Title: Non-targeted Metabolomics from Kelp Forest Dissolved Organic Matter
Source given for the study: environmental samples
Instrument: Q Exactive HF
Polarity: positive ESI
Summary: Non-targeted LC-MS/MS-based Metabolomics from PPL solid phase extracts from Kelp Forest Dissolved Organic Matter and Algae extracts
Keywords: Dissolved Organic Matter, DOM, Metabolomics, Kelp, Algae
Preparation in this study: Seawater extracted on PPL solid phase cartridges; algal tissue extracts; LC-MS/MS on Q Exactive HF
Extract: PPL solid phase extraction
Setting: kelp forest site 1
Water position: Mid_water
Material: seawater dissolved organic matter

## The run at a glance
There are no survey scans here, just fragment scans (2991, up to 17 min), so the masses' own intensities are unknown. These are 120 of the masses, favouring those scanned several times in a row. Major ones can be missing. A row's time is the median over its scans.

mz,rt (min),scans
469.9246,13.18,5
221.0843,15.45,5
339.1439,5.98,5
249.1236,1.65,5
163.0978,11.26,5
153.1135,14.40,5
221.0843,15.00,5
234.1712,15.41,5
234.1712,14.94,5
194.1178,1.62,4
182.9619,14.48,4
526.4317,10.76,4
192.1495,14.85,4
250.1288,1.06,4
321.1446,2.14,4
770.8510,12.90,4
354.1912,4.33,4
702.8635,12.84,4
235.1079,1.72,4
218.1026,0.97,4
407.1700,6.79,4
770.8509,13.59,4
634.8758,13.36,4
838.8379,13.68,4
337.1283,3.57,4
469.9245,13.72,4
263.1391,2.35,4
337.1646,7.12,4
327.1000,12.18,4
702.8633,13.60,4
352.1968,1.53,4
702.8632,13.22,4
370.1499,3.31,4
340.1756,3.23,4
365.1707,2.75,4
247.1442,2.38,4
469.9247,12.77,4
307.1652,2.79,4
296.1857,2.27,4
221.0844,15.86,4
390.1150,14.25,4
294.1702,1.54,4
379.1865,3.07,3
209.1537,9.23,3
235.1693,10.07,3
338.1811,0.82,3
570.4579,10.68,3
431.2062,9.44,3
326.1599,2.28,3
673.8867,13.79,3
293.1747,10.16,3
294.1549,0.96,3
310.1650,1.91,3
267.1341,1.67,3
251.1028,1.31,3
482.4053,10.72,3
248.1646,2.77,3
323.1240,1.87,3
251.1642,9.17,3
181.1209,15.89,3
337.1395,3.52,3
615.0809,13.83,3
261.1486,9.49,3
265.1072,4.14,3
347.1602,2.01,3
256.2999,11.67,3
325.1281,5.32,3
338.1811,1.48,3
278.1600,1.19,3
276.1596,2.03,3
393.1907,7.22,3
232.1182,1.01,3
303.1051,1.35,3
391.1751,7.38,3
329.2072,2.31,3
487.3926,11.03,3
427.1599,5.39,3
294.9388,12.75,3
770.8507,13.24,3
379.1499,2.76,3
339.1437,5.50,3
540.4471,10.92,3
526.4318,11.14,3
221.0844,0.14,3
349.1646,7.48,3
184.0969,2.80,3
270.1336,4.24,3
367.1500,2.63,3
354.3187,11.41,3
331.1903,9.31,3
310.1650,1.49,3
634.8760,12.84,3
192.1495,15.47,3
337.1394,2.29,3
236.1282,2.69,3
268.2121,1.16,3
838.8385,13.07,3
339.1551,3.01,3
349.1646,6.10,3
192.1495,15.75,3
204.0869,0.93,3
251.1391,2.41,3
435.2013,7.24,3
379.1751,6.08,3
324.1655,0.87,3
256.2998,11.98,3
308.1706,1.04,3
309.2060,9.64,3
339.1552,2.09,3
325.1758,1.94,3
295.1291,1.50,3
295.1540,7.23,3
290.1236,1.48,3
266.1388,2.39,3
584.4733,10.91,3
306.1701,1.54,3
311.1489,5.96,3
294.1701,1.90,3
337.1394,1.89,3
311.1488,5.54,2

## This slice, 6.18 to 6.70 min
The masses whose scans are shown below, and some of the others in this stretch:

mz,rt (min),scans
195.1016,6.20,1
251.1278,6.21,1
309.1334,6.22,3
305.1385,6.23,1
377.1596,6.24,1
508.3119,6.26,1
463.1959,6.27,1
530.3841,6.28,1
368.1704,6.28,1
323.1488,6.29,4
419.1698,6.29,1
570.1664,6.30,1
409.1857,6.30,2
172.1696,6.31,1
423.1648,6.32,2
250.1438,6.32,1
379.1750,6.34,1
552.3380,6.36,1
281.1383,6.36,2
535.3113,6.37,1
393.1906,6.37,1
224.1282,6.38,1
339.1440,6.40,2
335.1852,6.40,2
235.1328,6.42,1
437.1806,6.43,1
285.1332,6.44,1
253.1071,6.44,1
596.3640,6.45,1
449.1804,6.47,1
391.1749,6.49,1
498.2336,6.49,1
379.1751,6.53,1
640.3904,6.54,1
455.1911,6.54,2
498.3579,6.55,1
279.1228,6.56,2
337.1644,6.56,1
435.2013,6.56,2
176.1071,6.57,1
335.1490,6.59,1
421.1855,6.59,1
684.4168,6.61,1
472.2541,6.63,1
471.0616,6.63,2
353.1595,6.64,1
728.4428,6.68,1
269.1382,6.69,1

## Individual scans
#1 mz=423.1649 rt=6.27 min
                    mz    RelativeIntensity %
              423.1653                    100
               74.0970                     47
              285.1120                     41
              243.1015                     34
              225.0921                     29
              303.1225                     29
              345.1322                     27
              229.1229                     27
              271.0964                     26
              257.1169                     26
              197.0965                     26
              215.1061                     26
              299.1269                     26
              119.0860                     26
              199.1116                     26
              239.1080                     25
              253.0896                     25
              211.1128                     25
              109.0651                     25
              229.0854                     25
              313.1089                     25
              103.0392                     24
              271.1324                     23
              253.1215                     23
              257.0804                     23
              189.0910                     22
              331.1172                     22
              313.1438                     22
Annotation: Ion C21H27O9+, likely [M+H]+ of C21H26O9; structure open.
Assigned peaks: 423.1653 precursor; 313.1438 C19H21O4+ (C2H6O5 lost); 313.1089 C18H17O5+; 285.1120 C17H17O4+ (C4H10O5 lost); 271.0964 C16H15O4+ (C5H12O5 lost); 243.1015 C15H15O3+ (C6H12O6 lost); 239.1080 C16H15O2+ (C5H12O7 lost); 229.1229 C15H17O2+ (C6H10O7 lost); 225.0921 C15H13O2+ (C6H14O7 lost); 211.1128 C15H15O+; 199.1116 C14H15O+; 197.0965 C14H13O+; 189.0910 C12H13O2+; 119.0860 C9H11+; 109.0651 C7H9O+; 103.0392 C4H7O3+

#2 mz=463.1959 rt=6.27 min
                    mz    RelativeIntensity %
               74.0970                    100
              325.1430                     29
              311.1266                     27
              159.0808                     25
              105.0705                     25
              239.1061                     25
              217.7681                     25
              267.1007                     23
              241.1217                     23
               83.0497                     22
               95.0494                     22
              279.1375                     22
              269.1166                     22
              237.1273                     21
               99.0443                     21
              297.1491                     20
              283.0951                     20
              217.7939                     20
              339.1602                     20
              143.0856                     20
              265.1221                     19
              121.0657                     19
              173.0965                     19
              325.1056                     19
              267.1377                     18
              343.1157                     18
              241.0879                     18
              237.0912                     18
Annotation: Ion formula probably C24H31O9+.

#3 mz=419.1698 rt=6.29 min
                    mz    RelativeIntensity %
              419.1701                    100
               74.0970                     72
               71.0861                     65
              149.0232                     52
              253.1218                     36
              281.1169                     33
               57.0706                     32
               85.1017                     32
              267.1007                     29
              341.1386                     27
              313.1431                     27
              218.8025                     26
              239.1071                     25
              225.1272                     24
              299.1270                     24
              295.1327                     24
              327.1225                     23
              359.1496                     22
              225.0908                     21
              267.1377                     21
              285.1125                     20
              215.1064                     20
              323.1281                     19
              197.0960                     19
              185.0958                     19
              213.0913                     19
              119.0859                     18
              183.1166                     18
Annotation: Ion C22H27O8+, likely [M+H]+ of C22H26O8; structure open.
Assigned peaks: 419.1701 precursor; 359.1496 C20H23O6+ (C2H4O2 lost); 341.1386 C20H21O5+ (C2H6O3 lost); 323.1281 C20H19O4+; 295.1327 C19H19O3+ (C3H8O5 lost); 285.1125 C17H17O4+ (C5H10O4 lost); 267.1377 C18H19O2+ (C4H8O6 lost); 239.1071 C16H15O2+ (C6H12O6 lost); 225.1272 C16H17O+ (C6H10O7 lost); 225.0908 C15H13O2+ (C7H14O6 lost); 215.1064 C14H15O2+; 213.0913 C14H13O2+; 197.0960 C14H13O+; 185.0958 C13H13O+; 183.1166 C14H15+; 149.0232 C8H5O3+; 119.0859 C9H11+; 85.1017 C6H13+; 71.0861 C5H11+; 57.0706 C4H9+

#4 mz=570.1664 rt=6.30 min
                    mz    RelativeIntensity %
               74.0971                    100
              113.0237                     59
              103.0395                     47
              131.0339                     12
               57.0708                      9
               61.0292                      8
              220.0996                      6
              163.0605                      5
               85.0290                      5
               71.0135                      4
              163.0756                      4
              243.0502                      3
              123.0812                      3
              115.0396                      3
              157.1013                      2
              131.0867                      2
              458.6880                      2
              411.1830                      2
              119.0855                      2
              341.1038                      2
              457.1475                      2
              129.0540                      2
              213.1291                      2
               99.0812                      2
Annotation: Small ions: 163.0605 C6H11O5+, 113.0237 C5H5O3+, 103.0395 C4H7O3+, 85.0290 C4H5O2+, 74.0971 C4H12N+.

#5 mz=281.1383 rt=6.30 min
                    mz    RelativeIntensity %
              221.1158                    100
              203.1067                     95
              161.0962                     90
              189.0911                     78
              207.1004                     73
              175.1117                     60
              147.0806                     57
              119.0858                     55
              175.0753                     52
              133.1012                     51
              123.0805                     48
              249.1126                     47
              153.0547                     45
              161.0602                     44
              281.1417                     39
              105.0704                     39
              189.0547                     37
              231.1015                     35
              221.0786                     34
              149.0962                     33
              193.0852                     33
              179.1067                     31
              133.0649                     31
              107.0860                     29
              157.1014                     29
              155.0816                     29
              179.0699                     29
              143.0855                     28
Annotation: Ion C15H21O5+, likely [M+H]+ of C15H20O5; structure open.
Assigned peaks: 281.1417 precursor; 249.1126 C14H17O4+ (CH4O lost); 231.1015 C14H15O3+; 203.1067 C13H15O2+ (C2H6O3 lost); 189.0911 C12H13O2+ (C3H8O3 lost); 179.1067 C11H15O2+ (C4H6O3 lost); 179.0699 C10H11O3+ (C5H10O2 lost); 175.1117 C12H15O+ (C3H6O4 lost); 175.0753 C11H11O2+ (C4H10O3 lost); 161.0962 C11H13O+ (C4H8O4 lost); 161.0602 C10H9O2+ (C5H12O3 lost); 157.1014 C12H13+ (C3H8O5 lost); 153.0547 C8H9O3+ (C7H12O2 lost); 149.0962 C10H13O+ (C5H8O4 lost); 147.0806 C10H11O+ (C5H10O4 lost); 143.0855 C11H11+ (C4H10O5 lost); 133.1012 C10H13+ (C5H8O5 lost); 133.0649 C9H9O+ (C6H12O4 lost); 123.0805 C8H11O+ (C7H10O4 lost); 119.0858 C9H11+ (C6H10O5 lost); 107.0860 C8H11+ (C7H10O5 lost); 105.0704 C8H9+ (C7H12O5 lost)

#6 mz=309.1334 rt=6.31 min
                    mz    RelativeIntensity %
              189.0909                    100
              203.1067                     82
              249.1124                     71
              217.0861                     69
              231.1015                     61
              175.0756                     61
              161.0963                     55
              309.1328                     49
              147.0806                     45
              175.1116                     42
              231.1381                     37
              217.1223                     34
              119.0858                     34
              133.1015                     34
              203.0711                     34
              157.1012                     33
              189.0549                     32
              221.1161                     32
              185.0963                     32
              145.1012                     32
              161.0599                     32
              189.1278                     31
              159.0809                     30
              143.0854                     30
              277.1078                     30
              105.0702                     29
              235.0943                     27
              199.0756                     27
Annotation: Ion C16H21O6+, likely [M+H]+ of C16H20O6; structure open.
Assigned peaks: 309.1328 precursor; 277.1078 C15H17O5+ (CH4O lost); 249.1124 C14H17O4+ (C2H4O2 lost); 231.1381 C15H19O2+ (CH2O4 lost); 231.1015 C14H15O3+ (C2H6O3 lost); 217.1223 C14H17O2+ (C2H4O4 lost); 217.0861 C13H13O3+ (C3H8O3 lost); 203.1067 C13H15O2+ (C3H6O4 lost); 203.0711 C12H11O3+ (C4H10O3 lost); 199.0756 C13H11O2+; 189.1278 C13H17O+ (C3H4O5 lost); 189.0909 C12H13O2+ (C4H8O4 lost); 189.0549 C11H9O3+ (C5H12O3 lost); 185.0963 C13H13O+ (C3H8O5 lost); 175.1116 C12H15O+ (C4H6O5 lost); 175.0756 C11H11O2+ (C5H10O4 lost); 161.0963 C11H13O+ (C5H8O5 lost); 161.0599 C10H9O2+ (C6H12O4 lost); 159.0809 C11H11O+ (C5H10O5 lost); 157.1012 C12H13+ (C4H8O6 lost); 147.0806 C10H11O+ (C6H10O5 lost); 145.1012 C11H13+ (C5H8O6 lost); 143.0854 C11H11+ (C5H10O6 lost); 133.1015 C10H13+ (C6H8O6 lost); 119.0858 C9H11+ (C7H10O6 lost); 105.0702 C8H9+

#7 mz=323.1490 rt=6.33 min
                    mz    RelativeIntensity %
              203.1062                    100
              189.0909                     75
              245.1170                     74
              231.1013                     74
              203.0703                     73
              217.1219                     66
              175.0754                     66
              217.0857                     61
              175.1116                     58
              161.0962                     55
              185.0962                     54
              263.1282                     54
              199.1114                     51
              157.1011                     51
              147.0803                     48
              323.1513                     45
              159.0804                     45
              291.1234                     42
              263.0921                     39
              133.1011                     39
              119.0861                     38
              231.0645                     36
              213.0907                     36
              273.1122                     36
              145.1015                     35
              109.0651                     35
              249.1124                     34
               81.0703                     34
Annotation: Ion C17H23O6+, likely [M+H]+ of C17H22O6; structure open.
Assigned peaks: 323.1513 precursor; 291.1234 C16H19O5+ (CH4O lost); 273.1122 C16H17O4+; 263.1282 C15H19O4+ (C2H4O2 lost); 263.0921 C14H15O5+ (C3H8O lost); 249.1124 C14H17O4+ (C3H6O2 lost); 245.1170 C15H17O3+ (C2H6O3 lost); 231.1013 C14H15O3+ (C3H8O3 lost); 217.1219 C14H17O2+ (C3H6O4 lost); 217.0857 C13H13O3+ (C4H10O3 lost); 213.0907 C14H13O2+; 203.0703 C12H11O3+ (C5H12O3 lost); 199.1114 C14H15O+ (C3H8O5 lost); 189.0909 C12H13O2+ (C5H10O4 lost); 185.0962 C13H13O+ (C4H10O5 lost); 175.1116 C12H15O+ (C5H8O5 lost); 175.0754 C11H11O2+ (C6H12O4 lost); 161.0962 C11H13O+ (C6H10O5 lost); 159.0804 C11H11O+ (C6H12O5 lost); 157.1011 C12H13+ (C5H10O6 lost); 147.0803 C10H11O+ (C7H12O5 lost); 145.1015 C11H13+ (C6H10O6 lost); 133.1011 C10H13+ (C7H10O6 lost); 119.0861 C9H11+; 109.0651 C7H9O+; 81.0703 C6H9+

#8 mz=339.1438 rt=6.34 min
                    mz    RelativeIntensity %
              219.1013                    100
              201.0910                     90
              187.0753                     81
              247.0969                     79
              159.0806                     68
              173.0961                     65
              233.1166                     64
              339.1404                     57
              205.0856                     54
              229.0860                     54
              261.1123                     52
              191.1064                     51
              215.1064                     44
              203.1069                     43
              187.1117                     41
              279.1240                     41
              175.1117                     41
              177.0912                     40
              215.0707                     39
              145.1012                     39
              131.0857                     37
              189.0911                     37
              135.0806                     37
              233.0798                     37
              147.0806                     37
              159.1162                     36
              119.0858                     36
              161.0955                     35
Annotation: Mass differences fit C2H4O2 to 279.1240, C6H10O5 to 177.0912, C6H12O6 to 159.0806. Small ions: 173.0961 C12H13O+, 147.0806 C10H11O+, 145.1012 C11H13+, 135.0806 C9H11O+, 131.0857 C10H11+, 119.0858 C9H11+.

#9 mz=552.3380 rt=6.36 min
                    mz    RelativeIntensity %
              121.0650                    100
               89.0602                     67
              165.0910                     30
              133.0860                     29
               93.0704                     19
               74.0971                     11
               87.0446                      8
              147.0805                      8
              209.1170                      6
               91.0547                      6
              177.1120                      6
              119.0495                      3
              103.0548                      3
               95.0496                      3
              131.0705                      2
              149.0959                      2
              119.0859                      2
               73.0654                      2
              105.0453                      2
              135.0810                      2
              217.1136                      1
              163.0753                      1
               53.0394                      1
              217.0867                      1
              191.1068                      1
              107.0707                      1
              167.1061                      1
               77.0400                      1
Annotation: [M+NH4]+ of C26H46O11, probably OCCOCCOCCOCCOCCOCCOCCOCCOCCOCCOc1ccccc1.
Assigned peaks: 209.1170 C12H17O3+ from *CCOCCOCCOc1ccccc1; 177.1120 C8H17O4+ from *CCOCCOCCOCCO; 165.0910 C10H13O2+ from *CCOCCOc1ccccc1; 147.0805 C10H11O+; 133.0860 C6H13O3+ from *CCOCCOCCO; 121.0650 C8H9O+ from *CCOc1ccccc1; 93.0704 C7H9+; 91.0547 C7H7+; 89.0602 C4H9O2+ from *CCOCCO; 87.0446 C4H7O2+
Structure candidates for C26H46O11 [M+NH4]+, most likely first: OCCOCCOCCOCCOCCOCCOCCOCCOCCOCCOc1ccccc1 (0.74); something else (0.26)

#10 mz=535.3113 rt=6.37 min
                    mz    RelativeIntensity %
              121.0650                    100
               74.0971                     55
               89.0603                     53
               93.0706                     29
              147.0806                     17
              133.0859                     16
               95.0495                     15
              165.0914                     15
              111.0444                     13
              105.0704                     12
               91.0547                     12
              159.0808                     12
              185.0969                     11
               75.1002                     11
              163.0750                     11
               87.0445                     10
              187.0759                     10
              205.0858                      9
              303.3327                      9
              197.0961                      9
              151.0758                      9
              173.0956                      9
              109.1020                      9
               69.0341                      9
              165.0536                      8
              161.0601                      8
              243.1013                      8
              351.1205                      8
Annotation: Comes out with scan 9, and together they fit one molecule, C26H46O11, as [M+NH4]+ there and [M+H]+ here. That would make the ion C26H47O11+.
Assigned peaks: 243.1013 C15H15O3+; 205.0858 C12H13O3+; 197.0961 C14H13O+; 187.0759 C12H11O2+; 185.0969 C13H13O+; 165.0914 C10H13O2+; 163.0750 C10H11O2+; 161.0601 C10H9O2+; 159.0808 C11H11O+; 151.0758 C9H11O2+; 147.0806 C10H11O+; 133.0859 C6H13O3+; 121.0650 C8H9O+; 111.0444 C6H7O2+; 109.1020 C8H13+; 105.0704 C8H9+; 95.0495 C6H7O+; 93.0706 C7H9+; 91.0547 C7H7+; 89.0603 C4H9O2+; 87.0445 C4H7O2+; 69.0341 C4H5O+
Structure candidates for C26H46O11 [M+H]+, most likely first: Peloruside B, CCC(C=C(C)C1CC(OC)CC(O)C(C)(C)C2(O)OC(CC(O)C(O)C(=O)O1)CC(OC)C2O)CO (0.13); OCCOCCOCCOCCOCCOCCOCCOCCOCCOCC(O)c1ccccc1 (0.10); something else (0.77)

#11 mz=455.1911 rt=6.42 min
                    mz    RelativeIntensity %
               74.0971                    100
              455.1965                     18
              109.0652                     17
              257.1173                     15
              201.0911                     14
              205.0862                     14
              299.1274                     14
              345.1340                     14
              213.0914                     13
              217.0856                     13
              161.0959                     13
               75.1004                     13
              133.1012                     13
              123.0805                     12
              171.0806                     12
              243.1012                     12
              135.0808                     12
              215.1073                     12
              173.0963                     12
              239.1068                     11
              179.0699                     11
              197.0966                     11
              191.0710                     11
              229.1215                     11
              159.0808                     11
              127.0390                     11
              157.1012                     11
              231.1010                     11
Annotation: Ion formula probably C22H31O10+.
Assigned peaks: 455.1965 precursor; 345.1340 C19H21O6+; 257.1173 C16H17O3+ (C6H14O7 lost); 239.1068 C16H15O2+; 217.0856 C13H13O3+; 215.1073 C14H15O2+; 213.0914 C14H13O2+; 205.0862 C12H13O3+; 201.0911 C13H13O2+; 197.0966 C14H13O+; 191.0710 C11H11O3+; 179.0699 C10H11O3+; 173.0963 C12H13O+; 171.0806 C12H11O+; 161.0959 C11H13O+; 159.0808 C11H11O+; 157.1012 C12H13+; 135.0808 C9H11O+; 133.1012 C10H13+; 127.0390 C6H7O3+; 123.0805 C8H11O+; 109.0652 C7H9O+

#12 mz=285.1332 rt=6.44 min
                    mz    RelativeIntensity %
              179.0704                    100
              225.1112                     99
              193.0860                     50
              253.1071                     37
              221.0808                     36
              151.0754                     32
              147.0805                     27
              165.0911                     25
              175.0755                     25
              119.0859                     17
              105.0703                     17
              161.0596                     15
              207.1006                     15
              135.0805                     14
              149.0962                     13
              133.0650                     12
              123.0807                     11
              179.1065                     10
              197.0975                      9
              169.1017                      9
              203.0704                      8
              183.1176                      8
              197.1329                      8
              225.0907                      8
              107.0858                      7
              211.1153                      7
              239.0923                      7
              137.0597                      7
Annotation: Ion C14H21O6+, likely [M+H]+ of C14H20O6; structure open.
Assigned peaks: 253.1071 C13H17O5+ (CH4O lost); 239.0923 C12H15O5+ (C2H6O lost); 221.0808 C12H13O4+; 203.0704 C12H11O3+; 193.0860 C11H13O3+ (C3H8O3 lost); 179.1065 C11H15O2+ (C3H6O4 lost); 179.0704 C10H11O3+ (C4H10O3 lost); 175.0755 C11H11O2+; 169.1017 C13H13+; 165.0911 C10H13O2+ (C4H8O4 lost); 151.0754 C9H11O2+ (C5H10O4 lost); 149.0962 C10H13O+ (C4H8O5 lost); 147.0805 C10H11O+ (C4H10O5 lost); 137.0597 C8H9O2+ (C6H12O4 lost); 135.0805 C9H11O+ (C5H10O5 lost); 133.0650 C9H9O+ (C5H12O5 lost); 123.0807 C8H11O+ (C6H10O5 lost); 119.0859 C9H11+ (C5H10O6 lost); 107.0858 C8H11+ (C6H10O6 lost); 105.0703 C8H9+ (C6H12O6 lost)

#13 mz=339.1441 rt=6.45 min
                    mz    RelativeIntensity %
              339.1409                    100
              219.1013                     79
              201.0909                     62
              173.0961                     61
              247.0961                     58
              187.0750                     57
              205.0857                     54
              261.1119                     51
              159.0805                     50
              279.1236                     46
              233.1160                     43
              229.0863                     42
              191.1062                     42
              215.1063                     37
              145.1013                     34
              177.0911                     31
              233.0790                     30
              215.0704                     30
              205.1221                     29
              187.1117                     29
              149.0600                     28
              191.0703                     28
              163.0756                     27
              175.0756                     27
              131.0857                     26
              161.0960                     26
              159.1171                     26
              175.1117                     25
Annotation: Mass differences fit C2H4O2 to 279.1236, C6H10O5 to 177.0911, C6H12O6 to 159.0805. Small ions: 173.0961 C12H13O+, 159.1171 C12H15+, 159.0805 C11H11O+, 145.1013 C11H13+, 131.0857 C10H11+.

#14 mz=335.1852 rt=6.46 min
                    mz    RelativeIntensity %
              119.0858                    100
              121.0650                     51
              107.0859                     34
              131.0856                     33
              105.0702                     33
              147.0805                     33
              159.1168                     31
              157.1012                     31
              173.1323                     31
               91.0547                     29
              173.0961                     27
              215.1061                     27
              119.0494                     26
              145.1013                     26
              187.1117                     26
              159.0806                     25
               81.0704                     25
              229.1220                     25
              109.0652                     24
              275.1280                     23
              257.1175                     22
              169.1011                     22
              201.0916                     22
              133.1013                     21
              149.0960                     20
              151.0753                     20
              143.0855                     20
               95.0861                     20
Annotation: The ion is C19H27O5+.
Assigned peaks: 275.1280 C16H19O4+ (C3H8O lost); 257.1175 C16H17O3+; 229.1220 C15H17O2+ (C4H10O3 lost); 201.0916 C13H13O2+ (C6H14O3 lost); 187.1117 C13H15O+ (C6H12O4 lost); 173.1323 C13H17+ (C6H10O5 lost); 173.0961 C12H13O+ (C7H14O4 lost); 169.1011 C13H13+ (C6H14O5 lost); 159.1168 C12H15+ (C7H12O5 lost); 159.0806 C11H11O+ (C8H16O4 lost); 157.1012 C12H13+ (C7H14O5 lost); 151.0753 C9H11O2+ (C10H16O3 lost); 149.0960 C10H13O+ (C9H14O4 lost); 147.0805 C10H11O+ (C9H16O4 lost); 145.1013 C11H13+ (C8H14O5 lost); 143.0855 C11H11+ (C8H16O5 lost); 133.1013 C10H13+; 131.0856 C10H11+; 121.0650 C8H9O+; 119.0858 C9H11+; 119.0494 C8H7O+; 109.0652 C7H9O+; 107.0859 C8H11+; 105.0702 C8H9+; 95.0861 C7H11+; 91.0547 C7H7+; 81.0704 C6H9+

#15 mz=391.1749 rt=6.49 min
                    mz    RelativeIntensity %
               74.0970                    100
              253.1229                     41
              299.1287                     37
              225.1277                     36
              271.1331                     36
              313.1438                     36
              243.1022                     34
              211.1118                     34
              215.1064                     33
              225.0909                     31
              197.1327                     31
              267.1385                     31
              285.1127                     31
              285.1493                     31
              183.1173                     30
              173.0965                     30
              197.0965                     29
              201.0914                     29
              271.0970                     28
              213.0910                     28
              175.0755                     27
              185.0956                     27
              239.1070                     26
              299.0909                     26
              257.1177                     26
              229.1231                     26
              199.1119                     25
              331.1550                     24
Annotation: Ion C21H27O7+, likely [M+H]+ of C21H26O7; structure open.
Assigned peaks: 331.1550 C19H23O5+ (C2H4O2 lost); 313.1438 C19H21O4+ (C2H6O3 lost); 299.1287 C18H19O4+ (C3H8O3 lost); 285.1493 C18H21O3+ (C3H6O4 lost); 285.1127 C17H17O4+ (C4H10O3 lost); 271.1331 C17H19O3+ (C4H8O4 lost); 271.0970 C16H15O4+ (C5H12O3 lost); 267.1385 C18H19O2+ (C3H8O5 lost); 257.1177 C16H17O3+ (C5H10O4 lost); 253.1229 C17H17O2+ (C4H10O5 lost); 243.1022 C15H15O3+ (C6H12O4 lost); 239.1070 C16H15O2+ (C5H12O5 lost); 229.1231 C15H17O2+ (C6H10O5 lost); 225.1277 C16H17O+ (C5H10O6 lost); 225.0909 C15H13O2+ (C6H14O5 lost); 215.1064 C14H15O2+ (C7H12O5 lost); 213.0910 C14H13O2+ (C7H14O5 lost); 211.1118 C15H15O+ (C6H12O6 lost); 201.0914 C13H13O2+ (C8H14O5 lost); 199.1119 C14H15O+ (C7H12O6 lost); 197.1327 C15H17+ (C6H10O7 lost); 197.0965 C14H13O+ (C7H14O6 lost); 183.1173 C14H15+; 175.0755 C11H11O2+; 173.0965 C12H13O+

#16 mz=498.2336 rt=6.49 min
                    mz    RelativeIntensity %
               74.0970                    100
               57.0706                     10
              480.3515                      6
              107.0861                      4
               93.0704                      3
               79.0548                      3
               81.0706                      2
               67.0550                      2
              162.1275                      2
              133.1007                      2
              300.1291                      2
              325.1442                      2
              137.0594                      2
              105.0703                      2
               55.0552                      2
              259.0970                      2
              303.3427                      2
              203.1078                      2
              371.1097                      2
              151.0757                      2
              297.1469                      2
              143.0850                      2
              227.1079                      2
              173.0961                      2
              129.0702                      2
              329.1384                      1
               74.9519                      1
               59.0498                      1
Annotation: Small ions: 74.0970 C4H12N+. Ranked ion formulas (unconfirmed): C24H36NO10+, score 0.49.

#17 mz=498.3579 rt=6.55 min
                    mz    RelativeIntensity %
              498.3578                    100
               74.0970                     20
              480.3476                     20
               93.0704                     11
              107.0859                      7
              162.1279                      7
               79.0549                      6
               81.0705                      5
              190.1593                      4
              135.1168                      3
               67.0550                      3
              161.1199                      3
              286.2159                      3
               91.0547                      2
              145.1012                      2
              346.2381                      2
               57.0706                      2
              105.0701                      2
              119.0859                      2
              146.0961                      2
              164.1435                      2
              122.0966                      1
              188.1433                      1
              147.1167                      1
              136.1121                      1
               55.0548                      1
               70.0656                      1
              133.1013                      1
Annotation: The ion is C31H48NO4+.
Assigned peaks: 498.3578 precursor; 480.3476 C31H46NO3+ (H2O lost); 346.2381 C21H32NO3+ (C10H16O lost); 190.1593 C13H20N+; 188.1433 C13H18N+; 164.1435 C11H18N+; 162.1279 C11H16N+; 161.1199 C11H15N+•; 147.1167 C11H15+; 146.0961 C10H12N+; 145.1012 C11H13+; 136.1121 C9H14N+; 135.1168 C10H15+; 133.1013 C10H13+; 122.0966 C8H12N+; 119.0859 C9H11+; 107.0859 C8H11+; 105.0701 C8H9+; 93.0704 C7H9+; 91.0547 C7H7+; 81.0705 C6H9+; 79.0549 C6H7+; 74.0970 C4H12N+; 70.0656 C4H8N+; 67.0550 C5H7+; 57.0706 C4H9+; 55.0548 C4H7+

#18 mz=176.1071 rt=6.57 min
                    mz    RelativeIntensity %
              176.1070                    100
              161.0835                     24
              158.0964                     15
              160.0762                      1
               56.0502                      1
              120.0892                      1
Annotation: Ion C11H14NO+, likely [M+H]+ of C11H13NO; structure open.
Assigned peaks: 176.1070 precursor; 161.0835 C10H11NO+•; 158.0964 C11H12N+ (H2O lost)
Structure candidates for C11H13NO [M+H]+, most likely first: P-Dimethylaminocinnamaldehyde, CN(C)c1ccc(C=CC=O)cc1 (0.18); 2-ethyl-3-methylindol-3-ol, CCC1=Nc2ccccc2C1(C)O (0.05); something else (0.77)

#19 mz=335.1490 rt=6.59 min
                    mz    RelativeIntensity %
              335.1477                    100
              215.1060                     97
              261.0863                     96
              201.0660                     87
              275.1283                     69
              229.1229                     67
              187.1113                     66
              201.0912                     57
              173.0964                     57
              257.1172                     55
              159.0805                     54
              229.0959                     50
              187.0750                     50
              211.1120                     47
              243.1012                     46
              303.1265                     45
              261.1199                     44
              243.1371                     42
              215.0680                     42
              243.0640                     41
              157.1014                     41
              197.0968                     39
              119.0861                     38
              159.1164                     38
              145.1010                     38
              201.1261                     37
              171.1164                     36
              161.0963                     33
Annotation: Mass differences fit C2H4O2 to 275.1283, C6H10O5 to 173.0964, C6H8O6 to 159.1164. Small ions: 159.0805 C11H11O+, 157.1014 C12H13+, 119.0861 C9H11+.

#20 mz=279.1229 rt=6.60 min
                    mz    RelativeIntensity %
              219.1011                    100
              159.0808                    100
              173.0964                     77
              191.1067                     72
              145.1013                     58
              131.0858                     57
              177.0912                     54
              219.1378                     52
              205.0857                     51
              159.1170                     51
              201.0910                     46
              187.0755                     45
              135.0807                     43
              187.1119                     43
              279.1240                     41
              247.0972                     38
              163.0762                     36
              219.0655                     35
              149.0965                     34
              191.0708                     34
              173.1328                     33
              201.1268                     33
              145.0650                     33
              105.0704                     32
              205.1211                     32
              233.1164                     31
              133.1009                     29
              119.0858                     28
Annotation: The ion is C15H19O5+.
Assigned peaks: 279.1240 precursor; 247.0972 C14H15O4+ (CH4O lost); 219.0655 C12H11O4+ (C3H8O lost); 205.0857 C12H13O3+ (C3H6O2 lost); 201.0910 C13H13O2+ (C2H6O3 lost); 191.1067 C12H15O2+ (C3H4O3 lost); 191.0708 C11H11O3+ (C4H8O2 lost); 187.1119 C13H15O+ (C2H4O4 lost); 187.0755 C12H11O2+ (C3H8O3 lost); 177.0912 C11H13O2+ (C4H6O3 lost); 173.1328 C13H17+ (C2H2O5 lost); 173.0964 C12H13O+ (C3H6O4 lost); 163.0762 C10H11O2+ (C5H8O3 lost); 159.1170 C12H15+ (C3H4O5 lost); 159.0808 C11H11O+ (C4H8O4 lost); 149.0965 C10H13O+ (C5H6O4 lost); 145.1013 C11H13+ (C4H6O5 lost); 145.0650 C10H9O+ (C5H10O4 lost); 135.0807 C9H11O+ (C6H8O4 lost); 133.1009 C10H13+ (C5H6O5 lost); 131.0858 C10H11+ (C5H8O5 lost); 119.0858 C9H11+ (C6H8O5 lost); 105.0704 C8H9+ (C7H10O5 lost)

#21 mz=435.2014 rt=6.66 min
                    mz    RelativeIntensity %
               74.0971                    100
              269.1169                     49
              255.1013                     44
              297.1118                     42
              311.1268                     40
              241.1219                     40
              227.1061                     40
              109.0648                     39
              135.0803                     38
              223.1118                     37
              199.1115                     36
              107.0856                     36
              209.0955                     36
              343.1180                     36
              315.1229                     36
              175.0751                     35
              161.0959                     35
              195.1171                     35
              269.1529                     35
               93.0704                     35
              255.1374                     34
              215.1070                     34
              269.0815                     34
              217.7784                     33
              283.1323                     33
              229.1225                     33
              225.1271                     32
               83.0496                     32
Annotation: Ion formula probably C23H31O8+.

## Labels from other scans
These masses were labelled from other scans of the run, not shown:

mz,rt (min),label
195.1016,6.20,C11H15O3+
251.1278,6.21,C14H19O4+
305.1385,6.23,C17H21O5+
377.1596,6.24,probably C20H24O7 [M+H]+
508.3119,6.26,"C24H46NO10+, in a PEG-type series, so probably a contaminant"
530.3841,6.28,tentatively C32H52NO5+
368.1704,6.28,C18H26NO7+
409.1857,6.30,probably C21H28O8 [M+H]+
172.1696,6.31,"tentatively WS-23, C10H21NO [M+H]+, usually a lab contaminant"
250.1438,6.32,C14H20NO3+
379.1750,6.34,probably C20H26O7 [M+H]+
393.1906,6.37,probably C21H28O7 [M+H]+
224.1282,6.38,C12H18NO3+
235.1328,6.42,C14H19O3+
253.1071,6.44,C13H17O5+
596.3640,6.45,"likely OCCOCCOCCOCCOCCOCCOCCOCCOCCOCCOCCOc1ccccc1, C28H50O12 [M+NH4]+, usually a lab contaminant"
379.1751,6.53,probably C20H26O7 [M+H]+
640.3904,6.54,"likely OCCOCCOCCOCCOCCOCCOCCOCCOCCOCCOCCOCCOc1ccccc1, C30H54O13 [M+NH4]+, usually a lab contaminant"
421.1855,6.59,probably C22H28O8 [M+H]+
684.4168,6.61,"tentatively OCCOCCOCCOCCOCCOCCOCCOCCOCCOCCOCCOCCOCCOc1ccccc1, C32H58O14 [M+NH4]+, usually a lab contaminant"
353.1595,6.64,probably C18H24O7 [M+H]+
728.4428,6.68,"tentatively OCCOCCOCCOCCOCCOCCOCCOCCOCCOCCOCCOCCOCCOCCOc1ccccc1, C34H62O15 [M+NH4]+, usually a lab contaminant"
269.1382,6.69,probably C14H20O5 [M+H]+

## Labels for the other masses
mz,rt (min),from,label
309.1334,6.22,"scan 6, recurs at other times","probably C16H20O6 [M+H]+ (perhaps background, or a peak's tail)"
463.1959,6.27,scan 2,tentatively C24H31O9+
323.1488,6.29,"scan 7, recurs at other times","probably C17H22O6 [M+H]+ (perhaps background, or a peak's tail)"
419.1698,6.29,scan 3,probably C22H26O8 [M+H]+
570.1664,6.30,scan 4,no label
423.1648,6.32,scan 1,probably C21H26O9 [M+H]+
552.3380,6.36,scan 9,"likely OCCOCCOCCOCCOCCOCCOCCOCCOCCOCCOc1ccccc1, C26H46O11 [M+NH4]+, usually a lab contaminant"
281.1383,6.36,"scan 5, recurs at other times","probably C15H20O5 [M+H]+ (perhaps background, or a peak's tail)"
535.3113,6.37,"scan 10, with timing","probably [M+H]+ of the molecule that gives 552.3380 (likely OCCOCCOCCOCCOCCOCCOCCOCCOCCOCCOc1ccccc1), usually a lab contaminant"
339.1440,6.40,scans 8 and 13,no label
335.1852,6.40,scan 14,C19H27O5+
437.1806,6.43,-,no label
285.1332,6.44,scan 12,probably C14H20O6 [M+H]+
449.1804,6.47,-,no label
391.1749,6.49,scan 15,probably C21H26O7 [M+H]+
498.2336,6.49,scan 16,no label
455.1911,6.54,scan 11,tentatively C22H31O10+
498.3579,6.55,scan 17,C31H48NO4+
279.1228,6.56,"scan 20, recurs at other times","C15H19O5+ (perhaps background, or a peak's tail)"
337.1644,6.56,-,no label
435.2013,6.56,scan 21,tentatively C23H31O8+
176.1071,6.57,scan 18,probably C11H13NO [M+H]+
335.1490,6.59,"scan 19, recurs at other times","no label (perhaps background, or a peak's tail)"
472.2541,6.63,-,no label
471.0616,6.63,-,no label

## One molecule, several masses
- At 6.36 min, 2 masses probably come from one molecule, likely OCCOCCOCCOCCOCCOCCOCCOCCOCCOCCOc1ccccc1 (C26H46O11), usually a lab contaminant: 552.3380 [M+NH4]+ and 535.3113 [M+H]+.